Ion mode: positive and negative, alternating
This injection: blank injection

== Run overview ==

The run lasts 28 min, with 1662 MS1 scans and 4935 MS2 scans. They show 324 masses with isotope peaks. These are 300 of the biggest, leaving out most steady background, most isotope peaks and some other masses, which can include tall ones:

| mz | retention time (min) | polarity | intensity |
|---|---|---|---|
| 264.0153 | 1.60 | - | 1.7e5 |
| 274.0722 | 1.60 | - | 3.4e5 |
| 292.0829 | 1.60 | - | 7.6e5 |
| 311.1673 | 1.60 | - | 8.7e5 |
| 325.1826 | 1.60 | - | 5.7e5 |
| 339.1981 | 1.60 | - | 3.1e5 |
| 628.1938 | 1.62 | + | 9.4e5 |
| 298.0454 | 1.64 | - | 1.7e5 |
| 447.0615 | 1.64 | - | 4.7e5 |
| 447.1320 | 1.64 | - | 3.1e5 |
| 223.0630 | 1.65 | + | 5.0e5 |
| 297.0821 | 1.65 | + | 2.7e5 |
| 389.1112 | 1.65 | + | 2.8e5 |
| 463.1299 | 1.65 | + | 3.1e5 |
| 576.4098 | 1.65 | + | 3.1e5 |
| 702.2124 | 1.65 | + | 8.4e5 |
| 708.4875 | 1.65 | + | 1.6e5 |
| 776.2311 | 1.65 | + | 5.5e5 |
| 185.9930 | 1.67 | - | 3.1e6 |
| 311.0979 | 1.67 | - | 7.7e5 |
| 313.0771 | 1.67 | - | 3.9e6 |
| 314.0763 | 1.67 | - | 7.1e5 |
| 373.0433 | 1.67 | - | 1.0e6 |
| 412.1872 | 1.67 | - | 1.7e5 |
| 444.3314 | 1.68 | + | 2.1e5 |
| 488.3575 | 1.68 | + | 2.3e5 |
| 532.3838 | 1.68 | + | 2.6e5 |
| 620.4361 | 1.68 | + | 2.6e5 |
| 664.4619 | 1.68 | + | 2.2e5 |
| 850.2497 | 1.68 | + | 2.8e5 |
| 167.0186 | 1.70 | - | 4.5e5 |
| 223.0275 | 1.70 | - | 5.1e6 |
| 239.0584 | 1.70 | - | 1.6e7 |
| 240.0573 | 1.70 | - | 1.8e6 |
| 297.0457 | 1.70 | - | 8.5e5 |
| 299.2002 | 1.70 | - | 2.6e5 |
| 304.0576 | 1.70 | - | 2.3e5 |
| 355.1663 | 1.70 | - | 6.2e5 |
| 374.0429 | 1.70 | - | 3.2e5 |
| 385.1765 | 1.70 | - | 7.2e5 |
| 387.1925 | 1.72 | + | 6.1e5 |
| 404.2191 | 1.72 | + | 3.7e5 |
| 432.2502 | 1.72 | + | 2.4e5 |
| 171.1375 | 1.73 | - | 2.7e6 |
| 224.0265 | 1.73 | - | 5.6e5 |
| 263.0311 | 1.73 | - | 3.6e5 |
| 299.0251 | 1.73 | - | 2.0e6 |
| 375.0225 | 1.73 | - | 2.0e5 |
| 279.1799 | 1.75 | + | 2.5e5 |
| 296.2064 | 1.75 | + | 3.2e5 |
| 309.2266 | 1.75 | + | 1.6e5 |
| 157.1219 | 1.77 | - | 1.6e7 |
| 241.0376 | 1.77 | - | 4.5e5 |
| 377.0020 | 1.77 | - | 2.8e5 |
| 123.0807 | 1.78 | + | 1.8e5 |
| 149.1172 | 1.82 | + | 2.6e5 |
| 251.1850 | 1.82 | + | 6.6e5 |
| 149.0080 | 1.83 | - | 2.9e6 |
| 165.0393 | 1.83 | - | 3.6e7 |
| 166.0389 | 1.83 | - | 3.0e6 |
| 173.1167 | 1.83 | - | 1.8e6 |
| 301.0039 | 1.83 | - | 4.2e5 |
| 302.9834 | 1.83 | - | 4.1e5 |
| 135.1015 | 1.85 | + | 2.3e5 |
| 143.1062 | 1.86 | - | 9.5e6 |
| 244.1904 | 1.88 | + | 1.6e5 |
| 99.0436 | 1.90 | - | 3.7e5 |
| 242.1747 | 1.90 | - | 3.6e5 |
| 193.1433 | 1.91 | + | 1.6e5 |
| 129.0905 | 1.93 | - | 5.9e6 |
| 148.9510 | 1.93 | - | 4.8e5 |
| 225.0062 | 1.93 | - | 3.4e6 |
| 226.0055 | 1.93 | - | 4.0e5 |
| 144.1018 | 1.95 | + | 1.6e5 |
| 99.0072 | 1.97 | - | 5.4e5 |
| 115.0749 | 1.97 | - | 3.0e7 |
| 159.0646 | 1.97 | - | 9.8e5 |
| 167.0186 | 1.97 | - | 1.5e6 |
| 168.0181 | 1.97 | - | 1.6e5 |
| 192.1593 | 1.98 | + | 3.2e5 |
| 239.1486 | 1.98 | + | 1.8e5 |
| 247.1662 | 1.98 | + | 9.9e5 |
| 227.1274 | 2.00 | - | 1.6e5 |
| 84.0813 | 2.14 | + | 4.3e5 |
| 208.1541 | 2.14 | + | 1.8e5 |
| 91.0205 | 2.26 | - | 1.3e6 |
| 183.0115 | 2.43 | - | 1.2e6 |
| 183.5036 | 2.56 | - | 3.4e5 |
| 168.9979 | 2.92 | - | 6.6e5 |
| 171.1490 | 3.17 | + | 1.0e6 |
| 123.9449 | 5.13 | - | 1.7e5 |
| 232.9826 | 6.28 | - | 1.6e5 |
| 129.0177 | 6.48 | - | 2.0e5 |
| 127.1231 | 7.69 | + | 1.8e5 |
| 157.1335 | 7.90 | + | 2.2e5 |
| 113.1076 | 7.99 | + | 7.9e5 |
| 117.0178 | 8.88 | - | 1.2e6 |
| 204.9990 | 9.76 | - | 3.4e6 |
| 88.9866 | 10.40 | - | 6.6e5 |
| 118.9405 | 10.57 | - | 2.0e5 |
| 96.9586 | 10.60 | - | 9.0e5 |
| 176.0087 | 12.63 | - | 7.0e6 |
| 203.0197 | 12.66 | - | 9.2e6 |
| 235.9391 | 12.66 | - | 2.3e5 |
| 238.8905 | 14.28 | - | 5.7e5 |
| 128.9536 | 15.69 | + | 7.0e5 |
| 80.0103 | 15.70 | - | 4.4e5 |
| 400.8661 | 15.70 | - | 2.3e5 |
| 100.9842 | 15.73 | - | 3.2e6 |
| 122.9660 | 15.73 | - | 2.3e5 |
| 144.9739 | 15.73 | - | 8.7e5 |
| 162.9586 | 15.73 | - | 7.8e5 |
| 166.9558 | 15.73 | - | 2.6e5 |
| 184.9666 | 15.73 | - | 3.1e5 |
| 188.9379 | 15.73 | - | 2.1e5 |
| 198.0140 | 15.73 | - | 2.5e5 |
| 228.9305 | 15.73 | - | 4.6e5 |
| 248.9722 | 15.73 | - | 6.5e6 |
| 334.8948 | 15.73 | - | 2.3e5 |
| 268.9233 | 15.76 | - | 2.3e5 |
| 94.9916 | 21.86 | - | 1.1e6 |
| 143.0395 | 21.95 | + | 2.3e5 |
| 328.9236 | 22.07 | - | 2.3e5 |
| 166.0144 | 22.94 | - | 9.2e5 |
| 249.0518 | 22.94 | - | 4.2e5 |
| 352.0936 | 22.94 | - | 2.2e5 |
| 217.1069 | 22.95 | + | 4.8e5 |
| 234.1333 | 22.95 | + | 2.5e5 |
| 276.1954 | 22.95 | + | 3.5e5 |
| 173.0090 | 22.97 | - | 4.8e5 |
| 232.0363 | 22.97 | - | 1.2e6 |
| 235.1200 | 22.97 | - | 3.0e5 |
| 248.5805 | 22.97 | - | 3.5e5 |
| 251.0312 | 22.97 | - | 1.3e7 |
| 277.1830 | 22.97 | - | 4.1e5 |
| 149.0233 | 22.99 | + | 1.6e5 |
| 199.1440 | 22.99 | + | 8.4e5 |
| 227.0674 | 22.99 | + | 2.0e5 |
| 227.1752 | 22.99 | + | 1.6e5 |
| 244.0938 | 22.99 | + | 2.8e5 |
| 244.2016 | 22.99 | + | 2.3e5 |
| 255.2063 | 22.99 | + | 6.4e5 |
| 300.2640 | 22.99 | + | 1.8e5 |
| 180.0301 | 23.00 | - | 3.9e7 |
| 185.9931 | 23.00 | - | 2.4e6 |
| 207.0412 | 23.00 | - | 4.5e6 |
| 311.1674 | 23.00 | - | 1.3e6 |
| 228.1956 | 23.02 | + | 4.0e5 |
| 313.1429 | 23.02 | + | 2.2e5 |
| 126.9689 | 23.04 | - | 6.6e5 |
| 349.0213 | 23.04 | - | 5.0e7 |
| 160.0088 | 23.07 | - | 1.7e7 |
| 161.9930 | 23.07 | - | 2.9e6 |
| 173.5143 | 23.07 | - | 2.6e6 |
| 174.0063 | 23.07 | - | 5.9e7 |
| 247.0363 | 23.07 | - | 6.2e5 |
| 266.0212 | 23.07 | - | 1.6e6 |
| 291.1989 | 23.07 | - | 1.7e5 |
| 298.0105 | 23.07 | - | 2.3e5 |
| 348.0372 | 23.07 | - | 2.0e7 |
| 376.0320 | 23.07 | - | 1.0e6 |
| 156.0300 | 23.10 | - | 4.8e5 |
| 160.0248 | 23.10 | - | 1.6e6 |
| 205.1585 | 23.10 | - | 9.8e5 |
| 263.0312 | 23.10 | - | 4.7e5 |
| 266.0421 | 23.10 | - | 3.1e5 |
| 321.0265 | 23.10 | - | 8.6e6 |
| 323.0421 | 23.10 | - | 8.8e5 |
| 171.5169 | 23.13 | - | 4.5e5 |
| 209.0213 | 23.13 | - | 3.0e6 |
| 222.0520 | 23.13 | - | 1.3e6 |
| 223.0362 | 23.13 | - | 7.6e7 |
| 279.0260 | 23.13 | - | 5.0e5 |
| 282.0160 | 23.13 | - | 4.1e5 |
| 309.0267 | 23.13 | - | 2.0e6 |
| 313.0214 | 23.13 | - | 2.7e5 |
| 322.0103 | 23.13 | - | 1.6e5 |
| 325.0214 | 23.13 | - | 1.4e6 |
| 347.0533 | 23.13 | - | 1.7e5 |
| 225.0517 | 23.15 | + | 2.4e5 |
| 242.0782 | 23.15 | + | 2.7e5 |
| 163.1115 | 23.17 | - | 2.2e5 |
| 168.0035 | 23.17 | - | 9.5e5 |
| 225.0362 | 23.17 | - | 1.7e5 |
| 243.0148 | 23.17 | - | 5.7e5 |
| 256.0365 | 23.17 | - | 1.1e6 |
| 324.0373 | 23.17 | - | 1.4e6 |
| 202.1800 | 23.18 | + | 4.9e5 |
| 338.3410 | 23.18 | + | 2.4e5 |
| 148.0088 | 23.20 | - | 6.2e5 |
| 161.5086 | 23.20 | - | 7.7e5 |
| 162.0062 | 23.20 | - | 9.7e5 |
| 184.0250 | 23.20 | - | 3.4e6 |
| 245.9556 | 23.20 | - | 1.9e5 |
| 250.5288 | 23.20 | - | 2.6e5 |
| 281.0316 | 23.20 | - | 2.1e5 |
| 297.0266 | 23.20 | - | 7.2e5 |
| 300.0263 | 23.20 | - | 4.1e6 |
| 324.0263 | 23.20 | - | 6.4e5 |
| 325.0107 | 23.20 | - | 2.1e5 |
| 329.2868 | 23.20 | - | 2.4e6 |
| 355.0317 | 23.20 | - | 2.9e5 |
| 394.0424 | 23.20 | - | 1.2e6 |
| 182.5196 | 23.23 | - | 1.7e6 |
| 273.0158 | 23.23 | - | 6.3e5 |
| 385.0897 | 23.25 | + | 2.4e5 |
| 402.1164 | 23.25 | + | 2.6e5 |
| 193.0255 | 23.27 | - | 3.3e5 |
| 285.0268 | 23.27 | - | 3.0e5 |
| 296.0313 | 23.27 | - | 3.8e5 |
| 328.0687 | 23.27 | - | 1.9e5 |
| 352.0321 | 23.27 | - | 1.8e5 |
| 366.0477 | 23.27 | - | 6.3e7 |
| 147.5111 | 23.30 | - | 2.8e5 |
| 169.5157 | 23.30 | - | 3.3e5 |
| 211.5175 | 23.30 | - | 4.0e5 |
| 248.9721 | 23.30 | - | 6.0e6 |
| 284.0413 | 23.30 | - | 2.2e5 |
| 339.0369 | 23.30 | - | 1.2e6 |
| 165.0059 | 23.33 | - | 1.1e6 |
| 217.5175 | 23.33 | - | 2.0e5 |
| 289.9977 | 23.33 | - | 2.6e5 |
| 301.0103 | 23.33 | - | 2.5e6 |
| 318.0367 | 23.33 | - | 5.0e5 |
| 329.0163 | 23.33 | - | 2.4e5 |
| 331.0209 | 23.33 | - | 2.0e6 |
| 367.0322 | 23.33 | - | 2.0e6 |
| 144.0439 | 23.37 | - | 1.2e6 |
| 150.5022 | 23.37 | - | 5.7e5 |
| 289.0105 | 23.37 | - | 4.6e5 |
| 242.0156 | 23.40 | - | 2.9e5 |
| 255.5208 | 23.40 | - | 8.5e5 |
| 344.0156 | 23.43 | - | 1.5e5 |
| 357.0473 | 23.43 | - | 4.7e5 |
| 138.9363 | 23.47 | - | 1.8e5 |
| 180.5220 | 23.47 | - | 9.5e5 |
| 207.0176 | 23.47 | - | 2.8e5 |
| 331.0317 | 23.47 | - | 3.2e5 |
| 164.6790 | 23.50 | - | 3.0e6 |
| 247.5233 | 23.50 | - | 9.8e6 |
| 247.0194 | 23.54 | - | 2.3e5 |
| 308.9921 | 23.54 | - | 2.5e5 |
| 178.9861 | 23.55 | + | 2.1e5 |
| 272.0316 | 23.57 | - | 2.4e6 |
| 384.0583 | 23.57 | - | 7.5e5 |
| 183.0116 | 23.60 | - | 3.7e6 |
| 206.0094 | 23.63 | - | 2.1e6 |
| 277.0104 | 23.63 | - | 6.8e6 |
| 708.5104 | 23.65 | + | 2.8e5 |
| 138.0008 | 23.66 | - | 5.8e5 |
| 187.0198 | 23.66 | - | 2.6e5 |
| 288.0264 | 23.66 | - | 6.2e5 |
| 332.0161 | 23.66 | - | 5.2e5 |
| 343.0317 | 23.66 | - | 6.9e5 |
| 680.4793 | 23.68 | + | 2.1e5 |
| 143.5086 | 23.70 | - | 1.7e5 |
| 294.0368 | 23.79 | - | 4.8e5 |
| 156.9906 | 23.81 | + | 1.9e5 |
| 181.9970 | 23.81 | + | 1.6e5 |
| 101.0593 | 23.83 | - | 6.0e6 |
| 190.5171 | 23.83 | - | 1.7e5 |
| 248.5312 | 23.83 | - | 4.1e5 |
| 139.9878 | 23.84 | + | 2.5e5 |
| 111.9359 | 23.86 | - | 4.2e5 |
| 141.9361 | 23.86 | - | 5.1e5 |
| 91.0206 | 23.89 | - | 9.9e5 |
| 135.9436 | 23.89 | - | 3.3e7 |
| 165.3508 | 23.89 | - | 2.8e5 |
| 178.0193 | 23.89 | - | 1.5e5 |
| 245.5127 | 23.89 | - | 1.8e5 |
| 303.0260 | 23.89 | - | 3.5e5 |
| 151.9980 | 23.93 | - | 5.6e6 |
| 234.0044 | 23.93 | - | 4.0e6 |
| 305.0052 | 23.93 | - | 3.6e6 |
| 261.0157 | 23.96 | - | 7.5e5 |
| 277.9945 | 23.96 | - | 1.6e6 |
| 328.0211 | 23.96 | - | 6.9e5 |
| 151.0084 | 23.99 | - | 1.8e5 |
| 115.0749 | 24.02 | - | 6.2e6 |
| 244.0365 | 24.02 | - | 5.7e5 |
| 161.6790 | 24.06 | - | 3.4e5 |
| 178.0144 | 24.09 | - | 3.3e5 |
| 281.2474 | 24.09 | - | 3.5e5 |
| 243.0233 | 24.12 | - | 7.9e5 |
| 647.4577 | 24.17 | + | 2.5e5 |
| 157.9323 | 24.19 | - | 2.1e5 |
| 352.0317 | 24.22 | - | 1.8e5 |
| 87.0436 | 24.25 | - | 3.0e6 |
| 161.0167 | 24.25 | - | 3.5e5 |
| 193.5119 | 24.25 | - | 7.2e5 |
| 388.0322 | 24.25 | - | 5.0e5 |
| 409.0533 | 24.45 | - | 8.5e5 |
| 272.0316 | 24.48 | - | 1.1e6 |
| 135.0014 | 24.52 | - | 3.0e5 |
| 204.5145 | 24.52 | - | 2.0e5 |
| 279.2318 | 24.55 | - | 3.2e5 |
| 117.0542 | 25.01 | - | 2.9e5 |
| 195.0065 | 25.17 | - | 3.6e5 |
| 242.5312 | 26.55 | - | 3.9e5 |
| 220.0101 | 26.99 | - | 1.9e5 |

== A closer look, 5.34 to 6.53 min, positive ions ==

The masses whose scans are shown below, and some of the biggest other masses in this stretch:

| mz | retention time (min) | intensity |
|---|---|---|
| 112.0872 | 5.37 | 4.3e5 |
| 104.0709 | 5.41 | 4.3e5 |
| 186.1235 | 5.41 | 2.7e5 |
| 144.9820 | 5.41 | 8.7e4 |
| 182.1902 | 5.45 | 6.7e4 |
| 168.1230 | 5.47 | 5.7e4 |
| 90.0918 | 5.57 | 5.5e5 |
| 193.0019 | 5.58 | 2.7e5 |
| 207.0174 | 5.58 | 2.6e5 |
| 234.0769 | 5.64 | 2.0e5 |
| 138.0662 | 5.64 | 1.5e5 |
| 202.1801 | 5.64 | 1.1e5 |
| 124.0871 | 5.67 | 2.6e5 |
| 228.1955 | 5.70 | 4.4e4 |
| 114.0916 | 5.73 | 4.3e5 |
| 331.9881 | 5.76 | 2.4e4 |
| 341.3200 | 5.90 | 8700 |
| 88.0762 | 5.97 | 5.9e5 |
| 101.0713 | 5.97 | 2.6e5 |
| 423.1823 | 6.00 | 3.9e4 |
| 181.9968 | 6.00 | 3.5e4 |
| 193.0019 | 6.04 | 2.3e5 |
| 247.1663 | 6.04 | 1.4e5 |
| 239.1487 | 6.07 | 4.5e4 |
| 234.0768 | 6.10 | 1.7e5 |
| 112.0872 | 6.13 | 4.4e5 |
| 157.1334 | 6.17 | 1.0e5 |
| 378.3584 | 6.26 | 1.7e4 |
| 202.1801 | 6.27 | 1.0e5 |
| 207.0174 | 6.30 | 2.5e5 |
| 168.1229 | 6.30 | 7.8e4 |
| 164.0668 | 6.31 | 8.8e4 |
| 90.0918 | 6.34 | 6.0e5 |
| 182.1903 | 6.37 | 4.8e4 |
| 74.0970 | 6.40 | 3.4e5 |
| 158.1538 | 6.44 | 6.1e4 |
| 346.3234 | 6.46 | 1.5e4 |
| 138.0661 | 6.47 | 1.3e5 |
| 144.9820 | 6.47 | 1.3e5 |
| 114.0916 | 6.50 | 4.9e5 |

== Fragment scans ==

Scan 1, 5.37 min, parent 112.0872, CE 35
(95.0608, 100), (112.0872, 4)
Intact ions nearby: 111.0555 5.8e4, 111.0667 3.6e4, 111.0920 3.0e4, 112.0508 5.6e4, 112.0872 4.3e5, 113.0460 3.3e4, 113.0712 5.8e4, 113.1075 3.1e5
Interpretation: Tentative composition C5H10N3+. Another ion of the same compound would help confirm this. Confidence 0.65.
Assigned peaks:
  m/z 95.0608 C5H7N2+ (loss of NH3)
  m/z 112.0872 precursor

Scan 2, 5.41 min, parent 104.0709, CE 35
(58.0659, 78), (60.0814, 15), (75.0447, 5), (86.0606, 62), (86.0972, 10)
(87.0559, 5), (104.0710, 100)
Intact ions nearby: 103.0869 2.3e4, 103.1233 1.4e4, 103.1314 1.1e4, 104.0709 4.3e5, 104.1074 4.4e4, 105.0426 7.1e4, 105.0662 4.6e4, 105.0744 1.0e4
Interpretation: Tentatively 3-aminoisobutanoic acid, CC(CN)C(=O)O or a related isomer (C4H9NO2, [M+H]+). Confidence 0.56.
Possible structures for C4H9NO2 [M+H]+ (probability):
  0.34 3-aminoisobutanoic acid, CC(CN)C(=O)O
  0.66 other
Assigned peaks:
  m/z 58.0659 C3H8N+ (loss of CH2O2)
  m/z 60.0814 C3H10N+ (loss of CO2)
  m/z 75.0447 C3H7O2+ (loss of CH3N)
  m/z 86.0606 C4H8NO+ (loss of H2O)
  m/z 104.0710 precursor

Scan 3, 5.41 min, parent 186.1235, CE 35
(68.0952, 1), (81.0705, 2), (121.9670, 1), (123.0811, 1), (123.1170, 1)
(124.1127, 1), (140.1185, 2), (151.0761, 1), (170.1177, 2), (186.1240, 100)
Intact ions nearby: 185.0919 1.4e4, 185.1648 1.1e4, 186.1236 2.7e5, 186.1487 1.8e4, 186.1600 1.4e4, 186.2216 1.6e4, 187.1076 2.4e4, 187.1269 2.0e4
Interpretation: Composition C8H16N3O2+; not identified further. Another ion of the same compound would help confirm this.

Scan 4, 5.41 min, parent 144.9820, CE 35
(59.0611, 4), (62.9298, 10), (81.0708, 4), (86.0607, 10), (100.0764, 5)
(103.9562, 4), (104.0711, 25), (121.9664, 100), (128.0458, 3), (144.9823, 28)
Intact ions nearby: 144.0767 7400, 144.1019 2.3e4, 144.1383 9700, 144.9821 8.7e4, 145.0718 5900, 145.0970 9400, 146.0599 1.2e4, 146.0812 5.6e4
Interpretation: Reads as inorganic or metal-containing ion. This scan alone may not settle the call. Confidence 0.76.

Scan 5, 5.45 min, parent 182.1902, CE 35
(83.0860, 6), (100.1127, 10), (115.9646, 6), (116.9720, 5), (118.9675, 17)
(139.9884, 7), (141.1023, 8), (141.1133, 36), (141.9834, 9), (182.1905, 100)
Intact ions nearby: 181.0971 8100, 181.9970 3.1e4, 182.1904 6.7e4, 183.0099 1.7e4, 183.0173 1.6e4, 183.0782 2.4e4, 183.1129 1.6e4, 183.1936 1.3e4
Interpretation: Tentative composition C12H24N+. The spectrum may be mixed.

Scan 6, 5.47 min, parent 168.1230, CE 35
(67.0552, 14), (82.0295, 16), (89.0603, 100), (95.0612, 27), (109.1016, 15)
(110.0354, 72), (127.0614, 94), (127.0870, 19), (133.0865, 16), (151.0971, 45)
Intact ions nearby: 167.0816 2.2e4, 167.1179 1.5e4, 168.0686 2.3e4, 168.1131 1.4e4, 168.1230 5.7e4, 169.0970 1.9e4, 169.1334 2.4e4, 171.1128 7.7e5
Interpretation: Tentatively Triethylene glycol, OCCOCCOCCO or a related isomer (C6H14O4, [M+NH4]+). The spectrum may be mixed.

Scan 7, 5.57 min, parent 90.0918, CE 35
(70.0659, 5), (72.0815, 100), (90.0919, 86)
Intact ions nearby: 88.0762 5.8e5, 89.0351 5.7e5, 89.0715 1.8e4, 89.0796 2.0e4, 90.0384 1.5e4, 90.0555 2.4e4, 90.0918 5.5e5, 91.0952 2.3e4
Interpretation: Tentatively Dimethylethanolamine, CN(C)CCO or a related isomer (C4H11NO, [M+H]+). Confidence 0.52. Class: Organonitrogen compounds.
Possible structures for C4H11NO [M+H]+ (probability):
  0.45 Dimethylethanolamine, CN(C)CCO
  0.55 other
Assigned peaks:
  m/z 72.0815 C4H10N+ (loss of H2O)
  m/z 90.0919 precursor

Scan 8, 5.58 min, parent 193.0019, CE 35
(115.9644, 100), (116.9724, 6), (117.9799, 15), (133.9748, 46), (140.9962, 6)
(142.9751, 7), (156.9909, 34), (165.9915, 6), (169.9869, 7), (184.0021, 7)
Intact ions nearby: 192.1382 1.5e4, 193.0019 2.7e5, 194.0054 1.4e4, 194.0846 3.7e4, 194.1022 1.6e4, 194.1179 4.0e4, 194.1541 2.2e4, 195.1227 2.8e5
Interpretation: Reads as inorganic or metal-containing ion. Confidence 0.80.

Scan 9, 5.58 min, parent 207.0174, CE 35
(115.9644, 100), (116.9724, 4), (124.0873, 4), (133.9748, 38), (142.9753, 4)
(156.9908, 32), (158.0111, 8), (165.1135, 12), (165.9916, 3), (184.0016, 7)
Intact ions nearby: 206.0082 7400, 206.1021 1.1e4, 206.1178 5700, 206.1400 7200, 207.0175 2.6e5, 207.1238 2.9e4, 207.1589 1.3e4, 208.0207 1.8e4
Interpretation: Reads as inorganic or metal-containing ion. Confidence 0.80.

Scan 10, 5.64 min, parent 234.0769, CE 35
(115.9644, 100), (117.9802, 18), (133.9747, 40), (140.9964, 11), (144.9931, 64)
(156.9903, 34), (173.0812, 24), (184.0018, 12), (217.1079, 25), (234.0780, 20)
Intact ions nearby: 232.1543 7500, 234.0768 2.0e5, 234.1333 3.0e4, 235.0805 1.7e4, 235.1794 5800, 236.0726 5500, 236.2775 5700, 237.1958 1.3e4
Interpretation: Composition C7H17NNaO4S+; not identified further. Another ion of the same compound would help confirm this. Some main peaks are unassigned, so the spectrum may be mixed.

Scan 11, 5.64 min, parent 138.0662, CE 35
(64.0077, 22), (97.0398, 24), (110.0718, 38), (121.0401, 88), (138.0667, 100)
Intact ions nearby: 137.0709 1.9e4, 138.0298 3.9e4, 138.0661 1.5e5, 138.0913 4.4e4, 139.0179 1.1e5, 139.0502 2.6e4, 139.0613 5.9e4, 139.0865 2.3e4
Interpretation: C6H8N3O+; most likely C6H7N3O as [M+H]+. No structure assigned. Confidence 0.77.
Possible structures for C6H7N3O [M+H]+ (probability):
  0.32 isoniazid, NNC(=O)c1ccncc1
  0.04 2,5,6,7-tetrahydropyrrolo[3,4-c]pyridazin-3-one, O=c1cc2c(n[nH]1)CNC2
  0.64 other
Assigned peaks:
  m/z 97.0398 C4H5N2O+ (loss of C2H3N)
  m/z 110.0718 C5H8N3+ (loss of CO)
  m/z 121.0401 C6H5N2O+ (loss of NH3)
  m/z 138.0667 precursor

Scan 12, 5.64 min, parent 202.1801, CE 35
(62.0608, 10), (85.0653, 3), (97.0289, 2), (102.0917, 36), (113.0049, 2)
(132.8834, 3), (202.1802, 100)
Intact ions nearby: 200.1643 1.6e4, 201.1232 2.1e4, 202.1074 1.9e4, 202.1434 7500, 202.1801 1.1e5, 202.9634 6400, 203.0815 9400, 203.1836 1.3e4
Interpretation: Tentatively 4-Hydroxy-1-(2-hydroxyethyl)-2,2,6,6-tetramethylpiperidine, CC1(C)CC(O)CC(C)(C)N1CCO or a related isomer (C11H23NO2, [M+H]+). Confidence 0.52. Class: Piperidines.
Possible structures for C11H23NO2 [M+H]+ (probability):
  0.39 4-Hydroxy-1-(2-hydroxyethyl)-2,2,6,6-tetramethylpiperidine, CC1(C)CC(O)CC(C)(C)N1CCO
  0.04 1-(2-hydroxyethyl)-2,2,5,6-tetramethylpiperidin-4-ol, CC1C(O)CC(C)(C)N(CCO)C1C
  0.04 1-(2-hydroxyethyl)-2,2,5,5-tetramethylpiperidin-4-ol, CC1(C)CN(CCO)C(C)(C)CC1O
  0.53 other
Assigned peaks:
  m/z 62.0608 C2H8NO+
  m/z 85.0653 C5H9O+
  m/z 102.0917 C5H12NO+
  m/z 202.1802 precursor

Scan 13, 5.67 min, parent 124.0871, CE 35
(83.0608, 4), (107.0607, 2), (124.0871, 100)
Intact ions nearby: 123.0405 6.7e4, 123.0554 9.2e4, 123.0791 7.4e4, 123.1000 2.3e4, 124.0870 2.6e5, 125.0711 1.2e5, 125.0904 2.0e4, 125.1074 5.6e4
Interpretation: Composition C6H10N3+; not identified further. Confidence 0.98. Class: Diazines. This scan alone may not settle the call.
Assigned peaks:
  m/z 83.0608 C4H7N2+ (loss of C2H3N)
  m/z 107.0607 C6H7N2+ (loss of NH3)
  m/z 124.0871 precursor

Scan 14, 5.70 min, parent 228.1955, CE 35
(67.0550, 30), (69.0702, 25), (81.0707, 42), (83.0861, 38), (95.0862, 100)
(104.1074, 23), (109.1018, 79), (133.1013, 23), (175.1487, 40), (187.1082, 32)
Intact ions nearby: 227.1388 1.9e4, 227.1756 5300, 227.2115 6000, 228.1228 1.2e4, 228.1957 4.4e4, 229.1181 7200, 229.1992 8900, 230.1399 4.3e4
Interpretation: C13H26NO2+; most likely C13H25NO2 as [M+H]+. No structure assigned. Confidence 0.82.
Assigned peaks:
  m/z 67.0550 C5H7+
  m/z 69.0702 C5H9+
  m/z 81.0707 C6H9+
  m/z 83.0861 C6H11+
  m/z 95.0862 C7H11+
  m/z 104.1074 C5H14NO+
  m/z 109.1018 C8H13+
  m/z 133.1013 C10H13+
  m/z 175.1487 C13H19+ (loss of 2 H2O + NH3)

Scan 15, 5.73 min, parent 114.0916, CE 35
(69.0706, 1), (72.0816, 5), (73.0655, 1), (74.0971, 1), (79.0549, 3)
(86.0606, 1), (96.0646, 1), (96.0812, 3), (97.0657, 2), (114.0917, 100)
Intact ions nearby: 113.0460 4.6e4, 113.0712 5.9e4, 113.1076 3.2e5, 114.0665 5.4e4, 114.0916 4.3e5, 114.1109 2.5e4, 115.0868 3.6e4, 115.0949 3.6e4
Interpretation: C6H12NO+; most likely C6H13NO2 as [M+H-H2O]+. No structure assigned. This scan alone may not settle the call. Confidence 0.76.
Possible structures (probability):
  0.04 5-amino-3-methylpentanoic acid, CC(CCN)CC(=O)O as [M+H-H2O]+
  0.03 Caprolactam, OC1=NCCCCC1 as [M+H]+
  0.03 4-amino-3-methylpentanoic acid, CC(N)C(C)CC(=O)O as [M+H-H2O]+
  0.03 5-aminohexanoic acid, CC(N)CCCC(=O)O as [M+H-H2O]+
  0.87 other
Assigned peaks:
  m/z 69.0706 C5H9+ (loss of CH3NO)
  m/z 72.0816 C4H10N+ (loss of C2H2O)
  m/z 73.0655 C4H9O+ (loss of C2H3N)
  m/z 79.0549 C6H7+ (loss of H2O + NH3)
  m/z 86.0606 C4H8NO+ (loss of C2H4)
  m/z 96.0812 C6H10N+ (loss of H2O)
  m/z 97.0657 C6H9O+ (loss of NH3)
  m/z 114.0917 precursor

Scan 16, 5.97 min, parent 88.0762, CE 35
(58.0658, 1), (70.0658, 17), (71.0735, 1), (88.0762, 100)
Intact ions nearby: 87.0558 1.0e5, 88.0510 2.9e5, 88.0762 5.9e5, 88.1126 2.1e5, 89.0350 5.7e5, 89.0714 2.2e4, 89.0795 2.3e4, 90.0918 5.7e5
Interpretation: C4H10NO+; most likely C4H9NO as [M+H]+. No structure assigned. Confidence 0.74.
Possible structures for C4H9NO [M+H]+ (probability):
  0.25 2-(1-Aziridinyl)ethanol, OCCN1CC1
  0.08 3-aminobut-3-en-2-ol, C=C(N)C(C)O
  0.07 3-amino-2-methylprop-2-en-1-ol, CC(=CN)CO
  0.60 other
Assigned peaks:
  m/z 70.0658 C4H8N+ (loss of H2O)
  m/z 88.0762 precursor

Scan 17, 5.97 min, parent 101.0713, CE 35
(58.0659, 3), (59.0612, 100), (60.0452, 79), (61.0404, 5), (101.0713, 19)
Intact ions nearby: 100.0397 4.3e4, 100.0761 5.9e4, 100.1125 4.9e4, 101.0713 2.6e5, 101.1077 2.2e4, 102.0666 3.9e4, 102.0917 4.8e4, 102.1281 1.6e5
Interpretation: Composition C4H9N2O+; not identified further. This scan alone may not settle the call. Confidence 0.98.
Assigned peaks:
  m/z 59.0612 C2H7N2+ (loss of C2H2O)
  m/z 60.0452 C2H6NO+ (loss of C2H3N)
  m/z 101.0713 precursor

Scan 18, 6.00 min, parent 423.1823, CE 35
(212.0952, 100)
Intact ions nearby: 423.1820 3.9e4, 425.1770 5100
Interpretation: Tentative composition C14H35N2O8S2+. Another ion of the same compound would help confirm this. Confidence 0.88.

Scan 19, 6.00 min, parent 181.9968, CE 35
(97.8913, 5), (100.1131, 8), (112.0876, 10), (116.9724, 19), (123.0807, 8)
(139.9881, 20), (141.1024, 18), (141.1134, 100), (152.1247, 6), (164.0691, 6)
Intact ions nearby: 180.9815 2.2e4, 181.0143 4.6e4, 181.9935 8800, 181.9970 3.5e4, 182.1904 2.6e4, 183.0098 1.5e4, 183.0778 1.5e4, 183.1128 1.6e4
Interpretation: Reads as nickel adduct ion (NiC4H9N2ONa+). Confidence 0.70. The spectrum may be mixed.

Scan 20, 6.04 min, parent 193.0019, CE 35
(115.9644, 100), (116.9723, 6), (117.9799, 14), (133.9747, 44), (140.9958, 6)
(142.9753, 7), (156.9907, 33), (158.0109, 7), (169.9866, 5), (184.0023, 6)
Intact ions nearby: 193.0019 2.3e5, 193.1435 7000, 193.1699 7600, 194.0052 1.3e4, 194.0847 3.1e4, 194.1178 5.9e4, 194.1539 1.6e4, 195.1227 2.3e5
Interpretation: Reads as inorganic or metal-containing ion. Confidence 0.80.

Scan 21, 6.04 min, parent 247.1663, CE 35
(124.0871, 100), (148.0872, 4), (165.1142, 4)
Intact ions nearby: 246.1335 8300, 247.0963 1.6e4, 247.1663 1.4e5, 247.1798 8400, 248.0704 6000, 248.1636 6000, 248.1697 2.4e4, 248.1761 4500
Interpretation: Tentative composition C12H19N6+. Confidence 0.74.
Assigned peaks:
  m/z 124.0871 C6H10N3+

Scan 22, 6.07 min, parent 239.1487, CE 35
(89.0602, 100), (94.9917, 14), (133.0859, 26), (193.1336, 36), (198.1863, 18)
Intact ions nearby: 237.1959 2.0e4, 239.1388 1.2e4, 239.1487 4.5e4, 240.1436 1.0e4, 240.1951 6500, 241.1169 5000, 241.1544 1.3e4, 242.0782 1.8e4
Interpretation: Tentatively pentaethylene glycol, OCCOCCOCCOCCOCCO (C10H22O6, [M+H]+). Confidence 0.59.
Possible structures for C10H22O6 [M+H]+ (probability):
  0.59 pentaethylene glycol, OCCOCCOCCOCCOCCO
  0.41 other
Assigned peaks:
  m/z 89.0602 C4H9O2+
  m/z 133.0859 C6H13O3+

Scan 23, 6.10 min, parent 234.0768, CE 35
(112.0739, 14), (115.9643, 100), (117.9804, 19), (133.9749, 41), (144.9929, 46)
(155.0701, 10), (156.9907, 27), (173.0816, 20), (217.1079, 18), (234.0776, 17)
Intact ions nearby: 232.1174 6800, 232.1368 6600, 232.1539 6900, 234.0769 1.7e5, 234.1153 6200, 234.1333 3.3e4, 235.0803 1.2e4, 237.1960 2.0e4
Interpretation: Composition C7H17NNaO4S+; not identified further. Another ion of the same compound would help confirm this. Some main peaks are unassigned, so the spectrum may be mixed.

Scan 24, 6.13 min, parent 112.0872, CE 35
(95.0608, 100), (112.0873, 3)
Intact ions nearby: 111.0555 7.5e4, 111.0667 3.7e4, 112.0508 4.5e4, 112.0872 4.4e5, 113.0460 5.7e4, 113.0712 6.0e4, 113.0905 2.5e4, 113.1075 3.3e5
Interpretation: Tentative composition C5H10N3+. Another ion of the same compound would help confirm this. Confidence 0.60.
Assigned peaks:
  m/z 95.0608 C5H7N2+ (loss of NH3)
  m/z 112.0873 precursor

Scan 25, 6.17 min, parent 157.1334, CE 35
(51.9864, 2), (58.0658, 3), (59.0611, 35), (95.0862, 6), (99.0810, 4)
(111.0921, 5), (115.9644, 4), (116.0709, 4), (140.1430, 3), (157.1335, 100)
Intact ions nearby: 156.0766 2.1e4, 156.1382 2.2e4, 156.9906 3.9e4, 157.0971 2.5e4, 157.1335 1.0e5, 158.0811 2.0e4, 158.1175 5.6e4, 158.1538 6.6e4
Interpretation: C8H17N2O+; most likely C8H16N2O as [M+H]+. No structure assigned. Confidence 0.81.
Assigned peaks:
  m/z 58.0658 C3H8N+ (loss of C5H9NO)
  m/z 59.0611 C2H7N2+ (loss of C6H10O)
  m/z 95.0862 C7H11+ (loss of CH6N2O)
  m/z 99.0810 C6H11O+ (loss of C2H6N2)
  m/z 111.0921 C6H11N2+ (loss of C2H6O)
  m/z 157.1335 precursor

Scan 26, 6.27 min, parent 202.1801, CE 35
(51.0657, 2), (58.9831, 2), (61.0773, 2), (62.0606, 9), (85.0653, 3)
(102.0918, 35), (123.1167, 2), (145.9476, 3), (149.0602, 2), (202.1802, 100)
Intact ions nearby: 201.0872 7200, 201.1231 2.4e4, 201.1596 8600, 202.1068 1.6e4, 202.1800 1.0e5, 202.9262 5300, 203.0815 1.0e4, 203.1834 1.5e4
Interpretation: Tentatively 4-Hydroxy-1-(2-hydroxyethyl)-2,2,6,6-tetramethylpiperidine, CC1(C)CC(O)CC(C)(C)N1CCO or a related isomer (C11H23NO2, [M+H]+). Confidence 0.52. Class: Piperidines.
Possible structures for C11H23NO2 [M+H]+ (probability):
  0.38 4-Hydroxy-1-(2-hydroxyethyl)-2,2,6,6-tetramethylpiperidine, CC1(C)CC(O)CC(C)(C)N1CCO
  0.04 1-(2-hydroxyethyl)-2,2,5,6-tetramethylpiperidin-4-ol, CC1C(O)CC(C)(C)N(CCO)C1C
  0.04 1-(2-hydroxyethyl)-2,2,5,5-tetramethylpiperidin-4-ol, CC1(C)CN(CCO)C(C)(C)CC1O
  0.54 other
Assigned peaks:
  m/z 62.0606 C2H8NO+
  m/z 85.0653 C5H9O+
  m/z 102.0918 C5H12NO+
  m/z 123.1167 C9H15+
  m/z 202.1802 precursor

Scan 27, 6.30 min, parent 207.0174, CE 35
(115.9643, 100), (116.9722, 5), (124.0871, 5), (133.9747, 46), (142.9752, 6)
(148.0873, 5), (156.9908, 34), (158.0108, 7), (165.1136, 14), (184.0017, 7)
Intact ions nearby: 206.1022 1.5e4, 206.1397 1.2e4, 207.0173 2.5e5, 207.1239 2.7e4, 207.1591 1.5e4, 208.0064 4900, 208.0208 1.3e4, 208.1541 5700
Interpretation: Reads as inorganic or metal-containing ion. Confidence 0.80.

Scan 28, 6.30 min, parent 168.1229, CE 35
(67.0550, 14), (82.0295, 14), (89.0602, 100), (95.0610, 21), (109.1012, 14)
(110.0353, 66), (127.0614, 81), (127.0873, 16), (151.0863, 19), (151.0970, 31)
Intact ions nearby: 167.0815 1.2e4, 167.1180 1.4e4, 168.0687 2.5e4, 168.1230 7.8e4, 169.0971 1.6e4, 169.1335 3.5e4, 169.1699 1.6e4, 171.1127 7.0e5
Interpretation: C6H18NO4+; most likely C6H14O4 as [M+NH4]+. No structure assigned.

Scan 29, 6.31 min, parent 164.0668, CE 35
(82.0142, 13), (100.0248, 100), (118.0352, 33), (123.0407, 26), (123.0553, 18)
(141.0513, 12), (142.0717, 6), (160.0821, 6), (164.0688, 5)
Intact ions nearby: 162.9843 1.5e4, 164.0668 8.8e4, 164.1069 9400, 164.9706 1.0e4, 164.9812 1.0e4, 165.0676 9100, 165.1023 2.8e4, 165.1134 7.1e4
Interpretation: Reads as magnesium adduct ion (MgC6H10N3O+). Confidence 0.56.

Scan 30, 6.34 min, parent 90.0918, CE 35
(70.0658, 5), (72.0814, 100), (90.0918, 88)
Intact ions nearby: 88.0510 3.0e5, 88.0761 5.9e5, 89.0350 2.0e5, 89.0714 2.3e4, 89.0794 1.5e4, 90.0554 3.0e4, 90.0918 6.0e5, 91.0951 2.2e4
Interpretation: Tentatively Dimethylethanolamine, CN(C)CCO or a related isomer (C4H11NO, [M+H]+). Confidence 0.52. Class: Organonitrogen compounds.
Possible structures for C4H11NO [M+H]+ (probability):
  0.45 Dimethylethanolamine, CN(C)CCO
  0.55 other
Assigned peaks:
  m/z 72.0814 C4H10N+ (loss of H2O)
  m/z 90.0918 precursor

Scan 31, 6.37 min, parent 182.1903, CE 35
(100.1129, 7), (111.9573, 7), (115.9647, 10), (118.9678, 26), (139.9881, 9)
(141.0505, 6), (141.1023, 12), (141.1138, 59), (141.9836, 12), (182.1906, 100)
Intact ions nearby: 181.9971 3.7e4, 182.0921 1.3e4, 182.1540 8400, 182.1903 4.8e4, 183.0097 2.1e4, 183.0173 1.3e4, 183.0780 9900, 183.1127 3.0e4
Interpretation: Tentative composition C12H24N+. Some main peaks are unassigned, so the spectrum may be mixed. The spectrum may be mixed.

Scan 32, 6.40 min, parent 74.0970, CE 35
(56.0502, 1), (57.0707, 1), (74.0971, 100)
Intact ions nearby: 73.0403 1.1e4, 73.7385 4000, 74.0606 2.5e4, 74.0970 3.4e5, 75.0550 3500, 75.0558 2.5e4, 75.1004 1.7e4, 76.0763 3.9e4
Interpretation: Tentative composition C4H12N+.

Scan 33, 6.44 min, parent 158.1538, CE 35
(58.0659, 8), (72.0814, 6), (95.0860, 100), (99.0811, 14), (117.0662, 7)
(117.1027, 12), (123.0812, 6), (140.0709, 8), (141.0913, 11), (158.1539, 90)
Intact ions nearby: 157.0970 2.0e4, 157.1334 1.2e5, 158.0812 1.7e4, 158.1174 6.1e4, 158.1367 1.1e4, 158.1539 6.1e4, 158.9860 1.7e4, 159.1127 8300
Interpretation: Composition C9H20NO+; not identified further. Confidence 0.92.
Assigned peaks:
  m/z 58.0659 C3H8N+
  m/z 72.0814 C4H10N+ (loss of C5H10O)
  m/z 95.0860 C7H11+
  m/z 99.0811 C6H11O+ (loss of C3H9N)
  m/z 158.1539 precursor

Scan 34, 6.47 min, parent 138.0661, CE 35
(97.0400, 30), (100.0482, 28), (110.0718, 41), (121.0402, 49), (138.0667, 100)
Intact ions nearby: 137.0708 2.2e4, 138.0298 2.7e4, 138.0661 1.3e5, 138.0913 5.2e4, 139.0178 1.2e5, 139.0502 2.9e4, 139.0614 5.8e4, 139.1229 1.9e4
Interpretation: Tentative composition C6H8N3O+. Confidence 0.89.
Assigned peaks:
  m/z 97.0400 C4H5N2O+ (loss of C2H3N)
  m/z 110.0718 C5H8N3+ (loss of CO)
  m/z 121.0402 C6H5N2O+ (loss of NH3)
  m/z 138.0667 precursor

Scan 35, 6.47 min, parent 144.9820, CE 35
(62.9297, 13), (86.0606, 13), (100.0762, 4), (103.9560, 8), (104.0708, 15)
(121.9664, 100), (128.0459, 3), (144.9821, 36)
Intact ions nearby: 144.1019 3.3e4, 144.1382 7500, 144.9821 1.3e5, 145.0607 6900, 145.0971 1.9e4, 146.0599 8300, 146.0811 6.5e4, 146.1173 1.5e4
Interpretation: Reads as inorganic or metal-containing ion. Confidence 0.80.

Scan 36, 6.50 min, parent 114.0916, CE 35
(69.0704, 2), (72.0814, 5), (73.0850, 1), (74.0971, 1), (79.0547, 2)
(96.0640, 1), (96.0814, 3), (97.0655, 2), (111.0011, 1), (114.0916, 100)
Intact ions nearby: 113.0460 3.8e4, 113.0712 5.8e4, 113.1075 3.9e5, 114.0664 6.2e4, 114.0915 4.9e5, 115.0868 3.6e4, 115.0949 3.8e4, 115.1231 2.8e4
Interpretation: Tentatively Caprolactam, OC1=NCCCCC1 (C6H11NO, [M+H]+). Confidence 0.68.
Possible structures for C6H11NO [M+H]+ (probability):
  0.68 Caprolactam, OC1=NCCCCC1
  0.32 other
Assigned peaks:
  m/z 69.0704 C5H9+ (loss of CH3NO)
  m/z 72.0814 C4H10N+ (loss of C2H2O)
  m/z 79.0547 C6H7+ (loss of H2O + NH3)
  m/z 96.0814 C6H10N+ (loss of H2O)
  m/z 97.0655 C6H9O+ (loss of NH3)
  m/z 114.0916 precursor

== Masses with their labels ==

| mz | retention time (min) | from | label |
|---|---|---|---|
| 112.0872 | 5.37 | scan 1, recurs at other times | tentatively C5H10N3+ (perhaps background, or a peak's tail) |
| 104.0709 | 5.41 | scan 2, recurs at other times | tentatively 3-aminoisobutanoic acid or an isomer, C4H9NO2 [M+H]+ (perhaps background, or a peak's tail) |
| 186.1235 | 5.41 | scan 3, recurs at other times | probably C8H16N3O2+ (perhaps background, or a peak's tail) |
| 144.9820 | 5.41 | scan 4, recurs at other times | probably an inorganic or metal-containing ion (perhaps background, or a peak's tail) |
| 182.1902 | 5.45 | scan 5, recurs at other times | tentatively C12H24N+ (the spectrum may be mixed) (perhaps background, or a peak's tail) |
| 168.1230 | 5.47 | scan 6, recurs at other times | tentatively Triethylene glycol or an isomer, C6H14O4 [M+NH4]+ (the spectrum may be mixed), usually a lab contaminant (perhaps background, or a peak's tail) |
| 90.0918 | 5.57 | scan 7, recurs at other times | tentatively Dimethylethanolamine or an isomer, C4H11NO [M+H]+ (perhaps background, or a peak's tail) |
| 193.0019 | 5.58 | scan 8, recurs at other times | probably an inorganic or metal-containing ion (perhaps background, or a peak's tail) |
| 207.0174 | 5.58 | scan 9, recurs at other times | probably an inorganic or metal-containing ion (perhaps background, or a peak's tail) |
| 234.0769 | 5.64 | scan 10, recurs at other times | probably C7H17NNaO4S+ (the spectrum may be mixed) (perhaps background, or a peak's tail) |
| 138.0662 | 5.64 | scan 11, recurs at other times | probably C6H7N3O [M+H]+ (perhaps background, or a peak's tail) |
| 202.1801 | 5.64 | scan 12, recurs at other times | tentatively 4-Hydroxy-1-(2-hydroxyethyl)-2,2,6,6-tetramethylpiperidine or an isomer, C11H23NO2 [M+H]+, usually a lab contaminant (perhaps background, or a peak's tail) |
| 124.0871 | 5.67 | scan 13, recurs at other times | probably C6H10N3+ (perhaps background, or a peak's tail) |
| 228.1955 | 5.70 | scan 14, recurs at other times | probably C13H25NO2 [M+H]+ (perhaps background, or a peak's tail) |
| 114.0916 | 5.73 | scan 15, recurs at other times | probably C6H13NO2 [M+H-H2O]+ (perhaps background, or a peak's tail) |
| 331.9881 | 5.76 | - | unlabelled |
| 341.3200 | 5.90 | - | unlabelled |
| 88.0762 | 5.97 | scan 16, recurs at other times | probably C4H9NO [M+H]+ (perhaps background, or a peak's tail) |
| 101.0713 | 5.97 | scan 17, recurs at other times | probably C4H9N2O+ (perhaps background, or a peak's tail) |
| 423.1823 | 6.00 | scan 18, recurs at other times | tentatively C14H35N2O8S2+ (perhaps background, or a peak's tail) |
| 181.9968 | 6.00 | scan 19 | probably a nickel adduct ion |
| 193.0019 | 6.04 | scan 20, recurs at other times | probably an inorganic or metal-containing ion (perhaps background, or a peak's tail) |
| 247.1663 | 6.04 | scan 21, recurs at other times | tentatively C12H19N6+ (perhaps background, or a peak's tail) |
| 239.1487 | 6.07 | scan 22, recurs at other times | tentatively pentaethylene glycol, C10H22O6 [M+H]+, usually a lab contaminant (perhaps background, or a peak's tail) |
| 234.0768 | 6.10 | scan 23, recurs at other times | probably C7H17NNaO4S+ (the spectrum may be mixed) (perhaps background, or a peak's tail) |
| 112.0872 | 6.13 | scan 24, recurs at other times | tentatively C5H10N3+ (perhaps background, or a peak's tail) |
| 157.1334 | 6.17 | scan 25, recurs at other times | probably C8H16N2O [M+H]+ (perhaps background, or a peak's tail) |
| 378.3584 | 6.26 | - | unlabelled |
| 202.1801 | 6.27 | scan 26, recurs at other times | tentatively 4-Hydroxy-1-(2-hydroxyethyl)-2,2,6,6-tetramethylpiperidine or an isomer, C11H23NO2 [M+H]+, usually a lab contaminant (perhaps background, or a peak's tail) |
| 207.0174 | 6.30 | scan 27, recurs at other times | probably an inorganic or metal-containing ion (perhaps background, or a peak's tail) |
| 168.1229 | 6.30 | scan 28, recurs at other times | probably C6H14O4 [M+NH4]+ (perhaps background, or a peak's tail) |
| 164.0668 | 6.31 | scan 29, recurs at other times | probably a magnesium adduct ion (perhaps background, or a peak's tail) |
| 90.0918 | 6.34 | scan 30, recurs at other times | tentatively Dimethylethanolamine or an isomer, C4H11NO [M+H]+ (perhaps background, or a peak's tail) |
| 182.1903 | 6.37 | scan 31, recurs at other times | tentatively C12H24N+ (the spectrum may be mixed) (perhaps background, or a peak's tail) |
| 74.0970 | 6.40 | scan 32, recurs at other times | tentatively C4H12N+ (perhaps background, or a peak's tail) |
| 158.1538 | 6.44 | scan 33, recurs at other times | C9H20NO+ (perhaps background, or a peak's tail) |
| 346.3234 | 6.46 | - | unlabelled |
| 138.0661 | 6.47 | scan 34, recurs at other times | tentatively C6H8N3O+ (perhaps background, or a peak's tail) |
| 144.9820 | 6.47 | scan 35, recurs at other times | probably an inorganic or metal-containing ion (perhaps background, or a peak's tail) |
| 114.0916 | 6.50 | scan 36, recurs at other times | tentatively Caprolactam, C6H11NO [M+H]+, usually a lab contaminant (perhaps background, or a peak's tail) |